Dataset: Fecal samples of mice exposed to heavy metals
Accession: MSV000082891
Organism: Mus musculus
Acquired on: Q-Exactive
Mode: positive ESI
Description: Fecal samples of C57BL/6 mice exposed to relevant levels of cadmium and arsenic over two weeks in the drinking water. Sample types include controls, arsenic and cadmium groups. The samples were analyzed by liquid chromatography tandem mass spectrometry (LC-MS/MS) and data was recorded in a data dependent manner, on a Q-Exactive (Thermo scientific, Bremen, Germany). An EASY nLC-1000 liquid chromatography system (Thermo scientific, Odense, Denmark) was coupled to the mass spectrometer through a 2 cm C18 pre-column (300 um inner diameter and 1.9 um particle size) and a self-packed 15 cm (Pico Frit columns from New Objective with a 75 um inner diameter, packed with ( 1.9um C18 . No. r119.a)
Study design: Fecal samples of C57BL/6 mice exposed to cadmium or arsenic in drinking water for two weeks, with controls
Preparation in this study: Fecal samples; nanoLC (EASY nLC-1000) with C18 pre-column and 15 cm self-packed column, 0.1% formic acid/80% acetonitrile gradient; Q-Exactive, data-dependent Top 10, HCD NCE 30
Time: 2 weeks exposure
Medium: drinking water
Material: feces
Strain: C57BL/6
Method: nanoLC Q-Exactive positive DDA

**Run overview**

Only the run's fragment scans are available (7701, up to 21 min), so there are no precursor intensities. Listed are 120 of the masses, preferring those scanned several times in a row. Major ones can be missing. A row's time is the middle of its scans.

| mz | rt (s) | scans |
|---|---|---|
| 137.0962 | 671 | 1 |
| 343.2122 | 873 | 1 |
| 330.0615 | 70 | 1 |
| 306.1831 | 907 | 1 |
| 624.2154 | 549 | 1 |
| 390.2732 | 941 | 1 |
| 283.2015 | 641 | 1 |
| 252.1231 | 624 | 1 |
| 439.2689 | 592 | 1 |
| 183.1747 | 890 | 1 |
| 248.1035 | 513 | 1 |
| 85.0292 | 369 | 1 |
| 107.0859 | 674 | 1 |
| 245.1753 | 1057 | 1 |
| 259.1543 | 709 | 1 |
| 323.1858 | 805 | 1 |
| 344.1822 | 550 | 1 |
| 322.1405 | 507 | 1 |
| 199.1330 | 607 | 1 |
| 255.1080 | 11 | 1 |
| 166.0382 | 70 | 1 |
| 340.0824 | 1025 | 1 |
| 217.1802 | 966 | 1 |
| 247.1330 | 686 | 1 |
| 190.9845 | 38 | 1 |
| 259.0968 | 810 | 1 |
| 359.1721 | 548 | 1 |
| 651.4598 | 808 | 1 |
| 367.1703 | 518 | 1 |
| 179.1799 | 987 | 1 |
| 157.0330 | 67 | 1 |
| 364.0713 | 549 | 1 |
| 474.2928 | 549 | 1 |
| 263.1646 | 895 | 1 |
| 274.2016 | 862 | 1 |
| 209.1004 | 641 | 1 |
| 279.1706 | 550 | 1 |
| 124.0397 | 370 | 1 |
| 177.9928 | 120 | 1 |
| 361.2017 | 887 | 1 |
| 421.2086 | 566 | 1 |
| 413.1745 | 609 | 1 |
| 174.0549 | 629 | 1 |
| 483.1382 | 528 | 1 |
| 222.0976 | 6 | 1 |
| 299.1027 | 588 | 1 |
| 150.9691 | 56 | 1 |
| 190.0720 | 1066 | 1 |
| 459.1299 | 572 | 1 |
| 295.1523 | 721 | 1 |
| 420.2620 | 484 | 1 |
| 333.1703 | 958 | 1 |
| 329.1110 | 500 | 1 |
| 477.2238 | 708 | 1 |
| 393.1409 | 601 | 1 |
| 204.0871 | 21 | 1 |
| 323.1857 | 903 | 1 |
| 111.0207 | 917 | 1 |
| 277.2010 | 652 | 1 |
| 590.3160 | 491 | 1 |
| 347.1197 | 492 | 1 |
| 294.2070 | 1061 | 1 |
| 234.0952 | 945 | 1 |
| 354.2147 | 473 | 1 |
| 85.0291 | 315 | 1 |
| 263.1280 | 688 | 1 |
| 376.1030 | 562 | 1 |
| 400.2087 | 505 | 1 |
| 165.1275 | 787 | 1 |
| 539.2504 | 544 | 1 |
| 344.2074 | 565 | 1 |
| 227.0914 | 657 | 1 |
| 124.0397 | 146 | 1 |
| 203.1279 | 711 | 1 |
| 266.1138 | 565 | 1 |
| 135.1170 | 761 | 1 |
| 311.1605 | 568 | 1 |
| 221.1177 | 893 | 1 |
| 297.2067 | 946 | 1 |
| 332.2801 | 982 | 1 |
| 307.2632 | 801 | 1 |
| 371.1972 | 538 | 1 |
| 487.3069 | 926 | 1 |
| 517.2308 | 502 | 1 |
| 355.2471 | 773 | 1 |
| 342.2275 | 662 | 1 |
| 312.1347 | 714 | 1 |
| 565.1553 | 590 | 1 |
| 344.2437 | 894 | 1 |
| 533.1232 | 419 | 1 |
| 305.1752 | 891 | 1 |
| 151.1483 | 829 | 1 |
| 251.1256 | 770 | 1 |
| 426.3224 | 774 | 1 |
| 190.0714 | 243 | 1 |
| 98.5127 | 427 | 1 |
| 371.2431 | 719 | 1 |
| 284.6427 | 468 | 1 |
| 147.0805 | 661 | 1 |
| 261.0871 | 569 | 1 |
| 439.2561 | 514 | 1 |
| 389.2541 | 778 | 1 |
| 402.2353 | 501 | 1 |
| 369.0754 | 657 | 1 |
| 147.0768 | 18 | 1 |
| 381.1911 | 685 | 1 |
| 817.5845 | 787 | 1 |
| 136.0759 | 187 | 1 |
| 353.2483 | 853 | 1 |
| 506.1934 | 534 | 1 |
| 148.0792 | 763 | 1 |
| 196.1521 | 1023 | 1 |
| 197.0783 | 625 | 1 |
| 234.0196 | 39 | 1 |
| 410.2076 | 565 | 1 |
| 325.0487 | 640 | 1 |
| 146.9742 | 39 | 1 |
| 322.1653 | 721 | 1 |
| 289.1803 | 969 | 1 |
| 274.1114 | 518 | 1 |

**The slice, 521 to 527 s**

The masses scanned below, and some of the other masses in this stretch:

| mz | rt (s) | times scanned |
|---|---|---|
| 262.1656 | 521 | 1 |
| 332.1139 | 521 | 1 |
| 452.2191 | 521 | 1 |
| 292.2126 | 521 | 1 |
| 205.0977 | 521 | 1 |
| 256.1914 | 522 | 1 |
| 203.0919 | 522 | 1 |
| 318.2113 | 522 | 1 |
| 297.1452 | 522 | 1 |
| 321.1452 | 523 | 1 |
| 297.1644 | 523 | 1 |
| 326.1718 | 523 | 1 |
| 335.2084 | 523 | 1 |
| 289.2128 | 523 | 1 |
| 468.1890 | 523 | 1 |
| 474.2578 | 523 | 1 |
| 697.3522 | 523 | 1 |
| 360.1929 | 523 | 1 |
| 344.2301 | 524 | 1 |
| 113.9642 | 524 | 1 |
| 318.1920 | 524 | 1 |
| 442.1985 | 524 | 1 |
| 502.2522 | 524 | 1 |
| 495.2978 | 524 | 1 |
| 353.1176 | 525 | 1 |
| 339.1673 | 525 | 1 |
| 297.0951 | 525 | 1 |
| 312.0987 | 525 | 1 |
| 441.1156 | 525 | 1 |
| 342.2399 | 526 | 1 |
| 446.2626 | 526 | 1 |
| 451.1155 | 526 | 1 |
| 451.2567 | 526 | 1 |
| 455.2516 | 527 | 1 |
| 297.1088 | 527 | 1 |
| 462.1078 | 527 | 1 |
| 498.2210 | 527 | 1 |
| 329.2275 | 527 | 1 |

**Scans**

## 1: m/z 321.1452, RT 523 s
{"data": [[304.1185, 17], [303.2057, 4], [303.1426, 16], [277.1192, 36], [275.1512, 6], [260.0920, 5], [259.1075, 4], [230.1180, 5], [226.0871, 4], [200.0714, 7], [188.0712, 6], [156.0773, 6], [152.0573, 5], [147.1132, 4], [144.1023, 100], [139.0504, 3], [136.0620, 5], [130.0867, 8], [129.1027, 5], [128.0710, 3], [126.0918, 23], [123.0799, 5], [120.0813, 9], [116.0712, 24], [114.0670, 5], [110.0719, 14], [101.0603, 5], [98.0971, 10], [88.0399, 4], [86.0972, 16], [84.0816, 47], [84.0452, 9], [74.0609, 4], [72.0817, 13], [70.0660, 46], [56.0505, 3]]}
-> C16H21N2O5+; most likely C16H20N2O5 as [M+H]+. No structure assigned.
Peak formulas, by exact mass: m/z 70.0660 C4H8N+; m/z 72.0817 C4H10N+; m/z 84.0452 C4H6NO+; m/z 84.0816 C5H10N+; m/z 86.0972 C5H12N+; m/z 98.0971 C6H12N+; m/z 101.0603 C5H9O2+; m/z 116.0712 C5H10NO2+; m/z 120.0813 C8H10N+; m/z 126.0918 C7H12NO+; m/z 129.1027 C6H13N2O+; m/z 130.0867 C6H12NO2+; m/z 136.0620 C4H10NO4+; m/z 144.1023 C7H14NO2+; m/z 188.0712 C11H10NO2+; m/z 200.0714 C12H10NO2+; m/z 226.0871 C14H12NO2+; m/z 230.1180 C14H16NO2+; m/z 260.0920 C14H14NO4+; m/z 277.1192 C14H17N2O4+; m/z 304.1185 C16H18NO5+

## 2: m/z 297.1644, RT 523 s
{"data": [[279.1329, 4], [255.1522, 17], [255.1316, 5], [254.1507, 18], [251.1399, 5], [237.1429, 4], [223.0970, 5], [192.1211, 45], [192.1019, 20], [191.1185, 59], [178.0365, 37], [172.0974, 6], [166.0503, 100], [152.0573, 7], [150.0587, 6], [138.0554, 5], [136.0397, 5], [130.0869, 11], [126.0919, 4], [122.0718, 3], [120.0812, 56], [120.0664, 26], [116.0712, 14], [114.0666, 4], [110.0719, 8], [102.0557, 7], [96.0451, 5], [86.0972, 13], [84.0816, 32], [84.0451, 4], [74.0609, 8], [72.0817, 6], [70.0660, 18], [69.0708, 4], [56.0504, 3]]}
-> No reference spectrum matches. No confident formula. Low-mass fragments fit 130.0869 C6H12NO2+, 120.0812 C8H10N+, 116.0712 C5H10NO2+, 102.0557 C4H8NO2+, 96.0451 C5H6NO+, 86.0972 C5H12N+, 84.0816 C5H10N+, 74.0609 C3H8NO+, 72.0817 C4H10N+, 70.0660 C4H8N+. Commonly read as 120.0812 (phenylalanine immonium), 84.0816 (lysine or pipecolate immonium), 70.0660 (proline immonium), though other structures fit.

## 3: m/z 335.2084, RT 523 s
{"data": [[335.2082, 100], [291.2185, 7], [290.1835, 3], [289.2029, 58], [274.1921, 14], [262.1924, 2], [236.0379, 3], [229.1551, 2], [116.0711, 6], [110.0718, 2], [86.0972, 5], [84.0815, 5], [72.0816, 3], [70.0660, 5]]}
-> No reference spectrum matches. Tentative formulas, best first: C17H27N4O3+, score 0.75. If right, neutral C17H26N4O3, [M+H]+. Under C17H27N4O3+: fragments: 291.2185 C16H27N4O+, 289.2029 C16H25N4O+, 274.1921 C16H24N3O+, 116.0711 C5H10NO2+, 86.0972 C5H12N+, 84.0815 C5H10N+, 72.0816 C4H10N+, 70.0660 C4H8N+. Neutral losses: CO2 to 291.2185, CH2O2 to 289.2029.

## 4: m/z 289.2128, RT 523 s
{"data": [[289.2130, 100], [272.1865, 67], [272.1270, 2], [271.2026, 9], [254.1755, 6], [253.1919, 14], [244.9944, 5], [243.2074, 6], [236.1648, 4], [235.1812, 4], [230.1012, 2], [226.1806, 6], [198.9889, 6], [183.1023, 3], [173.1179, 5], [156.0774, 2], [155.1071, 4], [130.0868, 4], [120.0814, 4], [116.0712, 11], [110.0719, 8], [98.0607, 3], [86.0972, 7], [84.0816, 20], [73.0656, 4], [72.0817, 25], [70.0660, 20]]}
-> The ion is C14H29N2O4+.
Peak formulas, by exact mass: m/z 70.0660 C4H8N+; m/z 72.0817 C4H10N+; m/z 73.0656 C4H9O+; m/z 84.0816 C5H10N+; m/z 86.0972 C5H12N+; m/z 116.0712 C5H10NO2+; m/z 120.0814 C8H10N+; m/z 130.0868 C6H12NO2+; m/z 155.1071 C9H15O2+; m/z 173.1179 C9H17O3+; m/z 226.1806 C13H24NO2+; m/z 235.1812 C14H23N2O+; m/z 236.1648 C14H22NO2+; m/z 243.2074 C13H27N2O2+; m/z 253.1919 C14H25N2O2+; m/z 254.1755 C14H24NO3+; m/z 271.2026 C14H27N2O3+; m/z 272.1865 C14H26NO4+; m/z 289.2130 C14H29N2O4+ precursor

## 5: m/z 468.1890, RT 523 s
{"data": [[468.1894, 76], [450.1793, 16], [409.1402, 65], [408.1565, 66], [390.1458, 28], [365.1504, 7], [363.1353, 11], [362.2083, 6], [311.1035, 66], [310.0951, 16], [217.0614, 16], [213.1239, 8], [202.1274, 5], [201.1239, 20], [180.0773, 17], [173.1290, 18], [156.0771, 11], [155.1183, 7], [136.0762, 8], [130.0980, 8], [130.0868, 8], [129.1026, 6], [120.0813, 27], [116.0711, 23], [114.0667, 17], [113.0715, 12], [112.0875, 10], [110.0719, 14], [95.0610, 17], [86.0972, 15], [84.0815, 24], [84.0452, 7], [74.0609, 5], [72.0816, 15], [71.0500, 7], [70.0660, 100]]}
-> C23H26N5O6+; most likely C23H25N5O6 as [M+H]+. No structure assigned.
Peak formulas, by exact mass: m/z 70.0660 C4H8N+; m/z 71.0500 C4H7O+; m/z 72.0816 C4H10N+; m/z 74.0609 C3H8NO+; m/z 84.0452 C4H6NO+; m/z 84.0815 C5H10N+; m/z 86.0972 C5H12N+; m/z 95.0610 C5H7N2+; m/z 110.0719 C5H8N3+; m/z 112.0875 C5H10N3+; m/z 113.0715 C5H9N2O+; m/z 114.0667 C4H8N3O+; m/z 116.0711 C5H10NO2+; m/z 120.0813 C8H10N+; m/z 129.1026 C6H13N2O+; m/z 130.0868 C6H12NO2+; m/z 130.0980 C5H12N3O+; m/z 136.0762 C8H10NO+; m/z 155.1183 C8H15N2O+; m/z 156.0771 C6H10N3O2+; m/z 173.1290 C8H17N2O2+; m/z 180.0773 C8H10N3O2+; m/z 201.1239 C9H17N2O3+; m/z 213.1239 C10H17N2O3+; m/z 217.0614 C11H9N2O3+; m/z 310.0951 C15H12N5O3+; m/z 311.1035 C17H15N2O4+; m/z 363.1353 C21H19N2O4+; m/z 365.1504 C21H21N2O4+; m/z 390.1458 C22H20N3O4+; m/z 408.1565 C22H22N3O5+; m/z 409.1402 C22H21N2O6+; m/z 450.1793 C23H24N5O5+; m/z 468.1894 C23H26N5O6+ precursor

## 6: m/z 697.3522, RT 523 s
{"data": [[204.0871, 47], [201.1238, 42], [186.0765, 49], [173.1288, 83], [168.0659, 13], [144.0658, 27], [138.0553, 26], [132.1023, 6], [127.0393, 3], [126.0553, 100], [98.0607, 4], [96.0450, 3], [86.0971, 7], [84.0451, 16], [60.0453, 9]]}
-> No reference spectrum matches. No confident formula. Low-mass fragments fit 144.0658 C6H10NO3+, 86.0971 C5H12N+, 84.0451 C4H6NO+, 60.0453 C2H6NO+. Commonly read as 84.0451 (glutamate or glutamine fragment), though other structures fit.

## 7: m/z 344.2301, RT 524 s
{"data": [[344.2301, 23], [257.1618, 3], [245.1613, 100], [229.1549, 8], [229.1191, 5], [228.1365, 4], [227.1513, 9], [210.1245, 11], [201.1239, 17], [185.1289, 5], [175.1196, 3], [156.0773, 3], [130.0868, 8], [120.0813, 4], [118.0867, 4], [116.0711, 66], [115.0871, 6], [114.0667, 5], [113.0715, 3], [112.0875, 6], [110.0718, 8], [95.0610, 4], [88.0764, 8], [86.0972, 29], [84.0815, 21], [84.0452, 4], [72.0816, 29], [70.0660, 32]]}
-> C15H30N5O4+; most likely C15H29N5O4 as [M+H]+. No structure assigned.
Candidates for C15H29N5O4 [M+H]+, with the chance of each: CCCC(=O)NC(CCCNC(=N)N)C(=O)NC(C(=O)O)C(C)C (in silico) 0.08; CC(C)C(=O)NC(CCCNC(=N)N)C(=O)NC(C(=O)O)C(C)C (in silico) 0.03; other 0.89
Peak formulas, by exact mass: m/z 70.0660 C4H8N+; m/z 72.0816 C4H10N+; m/z 84.0452 C4H6NO+; m/z 84.0815 C5H10N+; m/z 86.0972 C5H12N+; m/z 88.0764 C4H10NO+; m/z 95.0610 C5H7N2+; m/z 110.0718 C5H8N3+; m/z 112.0875 C5H10N3+; m/z 114.0667 C4H8N3O+; m/z 115.0871 C5H11N2O+; m/z 116.0711 C5H10NO2+; m/z 118.0867 C5H12NO2+; m/z 130.0868 C6H12NO2+; m/z 185.1289 C9H17N2O2+; m/z 201.1239 C9H17N2O3+; m/z 210.1245 C10H16N3O2+; m/z 227.1513 C10H19N4O2+; m/z 229.1191 C10H17N2O4+; m/z 229.1549 C11H21N2O3+; m/z 245.1613 C10H21N4O3+; m/z 344.2301 C15H30N5O4+ precursor

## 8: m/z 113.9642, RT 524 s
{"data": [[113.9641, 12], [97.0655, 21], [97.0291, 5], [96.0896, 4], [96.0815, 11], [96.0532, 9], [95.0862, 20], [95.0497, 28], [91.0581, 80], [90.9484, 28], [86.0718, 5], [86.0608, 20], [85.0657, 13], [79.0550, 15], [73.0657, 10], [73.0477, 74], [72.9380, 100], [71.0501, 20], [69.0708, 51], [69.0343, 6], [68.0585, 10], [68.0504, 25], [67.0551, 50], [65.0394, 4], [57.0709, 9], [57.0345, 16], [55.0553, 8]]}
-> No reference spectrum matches. No confident formula.

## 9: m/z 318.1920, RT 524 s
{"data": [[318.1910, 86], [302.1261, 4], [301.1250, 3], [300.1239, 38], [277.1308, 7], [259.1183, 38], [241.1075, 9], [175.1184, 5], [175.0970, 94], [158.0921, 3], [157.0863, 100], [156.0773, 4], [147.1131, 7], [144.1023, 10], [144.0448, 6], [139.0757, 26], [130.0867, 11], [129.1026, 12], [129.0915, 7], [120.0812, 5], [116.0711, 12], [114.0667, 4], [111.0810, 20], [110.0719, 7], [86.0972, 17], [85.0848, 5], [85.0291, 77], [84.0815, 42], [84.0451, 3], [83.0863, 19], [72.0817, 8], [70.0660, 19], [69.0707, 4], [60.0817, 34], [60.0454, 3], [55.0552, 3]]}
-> [M+H]+ of CAR 8:1;O2, C15H27NO6 (rule-based lipid annotation).
Peak formulas, by exact mass: m/z 60.0817 C3H10N+; m/z 70.0660 C4H8N+; m/z 72.0817 C4H10N+; m/z 83.0863 C6H11+; m/z 84.0815 C5H10N+; m/z 85.0291 C4H5O2+; m/z 86.0972 C5H12N+; m/z 111.0810 C7H11O+; m/z 116.0711 C5H10NO2+; m/z 120.0812 C8H10N+; m/z 129.0915 C7H13O2+; m/z 130.0867 C6H12NO2+; m/z 139.0757 C8H11O2+; m/z 144.0448 C9H6NO+; m/z 144.1023 C7H14NO2+; m/z 157.0863 C8H13O3+; m/z 175.0970 C8H15O4+; m/z 241.1075 C12H17O5+; m/z 259.1183 C12H19O6+; m/z 318.1910 C15H28NO6+ precursor

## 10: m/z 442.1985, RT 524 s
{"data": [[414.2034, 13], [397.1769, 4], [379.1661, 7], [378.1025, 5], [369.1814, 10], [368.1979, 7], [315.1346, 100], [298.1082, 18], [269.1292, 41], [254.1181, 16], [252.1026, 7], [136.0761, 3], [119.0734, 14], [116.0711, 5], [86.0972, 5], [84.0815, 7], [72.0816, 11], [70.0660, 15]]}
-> C23H28N3O6+; most likely C23H27N3O6 as [M+H]+. No structure assigned. Class: Carboxylic acids and derivatives.
Candidates for C23H27N3O6 [M+H]+, with the chance of each: CC(C)C1NC(=O)C(N)Cc2ccc(O)c(c2)Oc2ccc(cc2)CC(C(=O)O)NC1=O (in silico) 0.17; other 0.83
Peak formulas, by exact mass: m/z 70.0660 C4H8N+; m/z 72.0816 C4H10N+; m/z 84.0815 C5H10N+; m/z 86.0972 C5H12N+; m/z 116.0711 C5H10NO2+; m/z 119.0734 C8H9N+•; m/z 252.1026 C16H14NO2+; m/z 254.1181 C16H16NO2+; m/z 269.1292 C16H17N2O2+; m/z 298.1082 C17H16NO4+; m/z 315.1346 C17H19N2O4+; m/z 368.1979 C21H26N3O3+; m/z 369.1814 C21H25N2O4+; m/z 379.1661 C22H23N2O4+; m/z 414.2034 C22H28N3O5+

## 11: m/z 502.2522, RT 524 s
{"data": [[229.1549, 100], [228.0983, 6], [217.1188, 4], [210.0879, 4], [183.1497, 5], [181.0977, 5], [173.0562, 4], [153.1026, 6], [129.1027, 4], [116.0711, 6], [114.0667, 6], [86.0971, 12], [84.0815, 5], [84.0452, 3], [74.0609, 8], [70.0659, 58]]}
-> The ion is C21H36N5O9+.
Peak formulas, by exact mass: m/z 70.0659 C4H8N+; m/z 74.0609 C3H8NO+; m/z 84.0815 C5H10N+; m/z 86.0971 C5H12N+; m/z 114.0667 C4H8N3O+; m/z 116.0711 C5H10NO2+; m/z 153.1026 C8H13N2O+; m/z 181.0977 C9H13N2O2+; m/z 183.1497 C10H19N2O+; m/z 228.0983 C9H14N3O4+; m/z 229.1549 C11H21N2O3+

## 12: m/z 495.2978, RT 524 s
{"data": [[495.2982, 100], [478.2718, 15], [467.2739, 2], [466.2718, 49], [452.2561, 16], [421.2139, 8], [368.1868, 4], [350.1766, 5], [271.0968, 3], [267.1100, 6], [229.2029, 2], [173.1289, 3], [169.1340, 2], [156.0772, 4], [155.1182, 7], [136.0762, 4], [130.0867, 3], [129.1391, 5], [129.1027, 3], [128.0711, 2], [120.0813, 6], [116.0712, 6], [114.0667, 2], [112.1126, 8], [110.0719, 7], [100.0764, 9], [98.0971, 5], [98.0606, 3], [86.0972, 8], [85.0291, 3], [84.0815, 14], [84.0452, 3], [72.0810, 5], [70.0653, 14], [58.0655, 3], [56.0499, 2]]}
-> C28H39N4O4+; most likely C28H38N4O4 as [M+H]+. No structure assigned.
Candidates for C28H38N4O4 [M+H]+, with the chance of each: O=C1CC2NCCCNCCCCN(CCCN1)C(=O)CCc1ccc(O)c(c1)Oc1ccc2cc1 (in silico) 0.11; O=C1CC(c2ccc(O)cc2)NCCCNCCCCN(C(=O)C=Cc2ccc(O)cc2)CCCN1 0.04; O=C1CC2NCCCNCCCCN(CCCN1)C(=O)C(Cc1ccc(O)cc1)c1cc2ccc1O (in silico) 0.03; other 0.82
Peak formulas, by exact mass: m/z 56.0499 C3H6N+; m/z 58.0655 C3H8N+; m/z 70.0653 C4H8N+; m/z 72.0810 C4H10N+; m/z 84.0452 C4H6NO+; m/z 84.0815 C5H10N+; m/z 85.0291 C4H5O2+; m/z 86.0972 C5H12N+; m/z 98.0606 C5H8NO+; m/z 98.0971 C6H12N+; m/z 100.0764 C5H10NO+; m/z 110.0719 C5H8N3+; m/z 112.1126 C7H14N+; m/z 114.0667 C4H8N3O+; m/z 116.0712 C5H10NO2+; m/z 120.0813 C8H10N+; m/z 128.0711 C6H10NO2+; m/z 129.1027 C6H13N2O+; m/z 129.1391 C7H17N2+; m/z 130.0867 C6H12NO2+; m/z 136.0762 C8H10NO+; m/z 155.1182 C8H15N2O+; m/z 156.0772 C6H10N3O2+; m/z 169.1340 C9H17N2O+; m/z 173.1289 C8H17N2O2+; m/z 229.2029 C11H25N4O+; m/z 267.1100 C11H15N4O4+; m/z 271.0968 C16H15O4+; m/z 350.1766 C22H24NO3+; m/z 368.1868 C22H26NO4+; m/z 421.2139 C25H29N2O4+; m/z 452.2561 C26H34N3O4+; m/z 466.2718 C27H36N3O4+; m/z 478.2718 C28H36N3O4+; m/z 495.2982 C28H39N4O4+ precursor

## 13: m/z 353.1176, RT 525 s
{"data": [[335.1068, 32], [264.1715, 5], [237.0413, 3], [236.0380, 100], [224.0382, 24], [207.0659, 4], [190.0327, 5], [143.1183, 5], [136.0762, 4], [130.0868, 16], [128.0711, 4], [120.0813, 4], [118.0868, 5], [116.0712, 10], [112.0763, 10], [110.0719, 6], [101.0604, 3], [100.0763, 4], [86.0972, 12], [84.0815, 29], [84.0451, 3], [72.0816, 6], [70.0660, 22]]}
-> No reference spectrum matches. Tentative formulas, best first: C16H21N2O5S+, score 0.69. If right, neutral C16H20N2O5S, [M+H]+. Under C16H21N2O5S+: peaks explained: 335.1068 C16H19N2O4S+, 236.0380 C11H10NO3S+, 224.0382 C10H10NO3S+, 190.0327 C10H8NOS+, 143.1183 C7H15N2O+, 130.0868 C6H12NO2+, 120.0813 C8H10N+, 118.0868 C5H12NO2+, 116.0712 C5H10NO2+, 112.0763 C6H10NO+, 100.0763 C5H10NO+, 86.0972 C5H12N+, 84.0815 C5H10N+, 72.0816 C4H10N+, 70.0660 C4H8N+. Neutral losses: H2O to 335.1068.

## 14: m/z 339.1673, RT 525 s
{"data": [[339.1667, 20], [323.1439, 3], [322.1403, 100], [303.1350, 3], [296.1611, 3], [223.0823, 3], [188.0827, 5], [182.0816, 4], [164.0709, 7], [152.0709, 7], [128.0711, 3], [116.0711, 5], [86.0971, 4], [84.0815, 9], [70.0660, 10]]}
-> The ion is C15H23N4O5+.
Peak formulas, by exact mass: m/z 70.0660 C4H8N+; m/z 84.0815 C5H10N+; m/z 86.0971 C5H12N+; m/z 116.0711 C5H10NO2+; m/z 152.0709 C8H10NO2+; m/z 164.0709 C9H10NO2+; m/z 188.0827 C10H10N3O+; m/z 322.1403 C15H20N3O5+; m/z 339.1667 C15H23N4O5+ precursor

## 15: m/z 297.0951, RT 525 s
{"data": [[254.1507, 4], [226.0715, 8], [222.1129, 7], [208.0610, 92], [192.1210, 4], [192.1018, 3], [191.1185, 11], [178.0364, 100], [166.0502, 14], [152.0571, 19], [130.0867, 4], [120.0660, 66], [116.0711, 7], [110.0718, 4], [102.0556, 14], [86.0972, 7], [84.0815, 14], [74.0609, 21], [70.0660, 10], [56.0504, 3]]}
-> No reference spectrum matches. No confident formula. Low-mass fragments fit 120.0660 C4H10NO3+, 116.0711 C5H10NO2+, 102.0556 C4H8NO2+, 86.0972 C5H12N+, 84.0815 C5H10N+, 74.0609 C3H8NO+, 70.0660 C4H8N+.

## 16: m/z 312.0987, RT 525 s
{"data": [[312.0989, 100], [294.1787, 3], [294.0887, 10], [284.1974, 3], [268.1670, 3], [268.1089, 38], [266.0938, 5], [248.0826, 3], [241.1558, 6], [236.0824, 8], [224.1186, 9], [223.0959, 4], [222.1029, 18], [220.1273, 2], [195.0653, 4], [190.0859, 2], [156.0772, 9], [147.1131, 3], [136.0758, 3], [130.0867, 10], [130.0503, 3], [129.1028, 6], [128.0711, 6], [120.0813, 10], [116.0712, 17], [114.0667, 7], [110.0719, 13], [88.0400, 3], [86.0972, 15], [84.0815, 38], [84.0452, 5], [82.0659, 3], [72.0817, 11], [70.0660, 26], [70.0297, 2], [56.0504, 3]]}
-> Best ion formula, uncertain: C16H14N3O4+.
Peak formulas, by exact mass: m/z 56.0504 C3H6N+; m/z 70.0297 C3H4NO+; m/z 70.0660 C4H8N+; m/z 82.0659 C5H8N+; m/z 84.0452 C4H6NO+; m/z 88.0400 C3H6NO2+; m/z 110.0719 C5H8N3+; m/z 114.0667 C4H8N3O+; m/z 120.0813 C8H10N+; m/z 130.0503 C5H8NO3+; m/z 136.0758 C8H10NO+; m/z 195.0653 C10H11O4+; m/z 222.1029 C14H12N3+; m/z 224.1186 C14H14N3+; m/z 236.0824 C14H10N3O+; m/z 248.0826 C15H10N3O+; m/z 266.0938 C15H12N3O2+; m/z 268.1089 C15H14N3O2+; m/z 294.0887 C16H12N3O3+; m/z 312.0989 C16H14N3O4+ precursor

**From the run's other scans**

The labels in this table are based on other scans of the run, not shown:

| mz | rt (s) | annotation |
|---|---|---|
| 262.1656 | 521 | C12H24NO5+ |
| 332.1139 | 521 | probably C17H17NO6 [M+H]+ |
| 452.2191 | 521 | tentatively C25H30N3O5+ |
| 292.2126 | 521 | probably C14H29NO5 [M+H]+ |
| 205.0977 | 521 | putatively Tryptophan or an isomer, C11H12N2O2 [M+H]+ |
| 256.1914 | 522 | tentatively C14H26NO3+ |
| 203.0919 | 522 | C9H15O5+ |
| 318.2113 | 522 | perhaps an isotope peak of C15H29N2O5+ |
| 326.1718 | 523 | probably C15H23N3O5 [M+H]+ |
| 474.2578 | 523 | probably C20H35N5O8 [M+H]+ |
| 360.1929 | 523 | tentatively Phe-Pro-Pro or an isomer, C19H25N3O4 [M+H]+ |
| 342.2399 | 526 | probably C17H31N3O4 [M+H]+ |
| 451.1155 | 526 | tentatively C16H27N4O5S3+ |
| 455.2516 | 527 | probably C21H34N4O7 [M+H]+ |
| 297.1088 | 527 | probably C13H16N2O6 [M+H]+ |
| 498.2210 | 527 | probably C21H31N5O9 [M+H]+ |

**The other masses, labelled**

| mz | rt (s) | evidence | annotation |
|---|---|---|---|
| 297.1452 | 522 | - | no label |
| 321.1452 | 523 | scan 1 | probably C16H20N2O5 [M+H]+ |
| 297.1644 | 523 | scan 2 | no label |
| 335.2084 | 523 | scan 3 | no label |
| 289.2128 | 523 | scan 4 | C14H29N2O4+ |
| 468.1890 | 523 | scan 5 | probably C23H25N5O6 [M+H]+ |
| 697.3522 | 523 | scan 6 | no label |
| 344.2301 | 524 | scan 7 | probably C15H29N5O4 [M+H]+ |
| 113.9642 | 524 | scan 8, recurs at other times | no label (perhaps background, or a peak's tail) |
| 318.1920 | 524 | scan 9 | CAR 8:1;O2, C15H27NO6 [M+H]+ |
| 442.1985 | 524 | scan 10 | probably C23H27N3O6 [M+H]+ |
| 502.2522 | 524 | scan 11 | C21H36N5O9+ |
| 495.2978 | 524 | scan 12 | probably C28H38N4O4 [M+H]+ |
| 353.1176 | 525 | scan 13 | no label |
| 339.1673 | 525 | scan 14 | C15H23N4O5+ |
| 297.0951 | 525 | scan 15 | no label |
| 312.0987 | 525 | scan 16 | tentatively C16H14N3O4+ |
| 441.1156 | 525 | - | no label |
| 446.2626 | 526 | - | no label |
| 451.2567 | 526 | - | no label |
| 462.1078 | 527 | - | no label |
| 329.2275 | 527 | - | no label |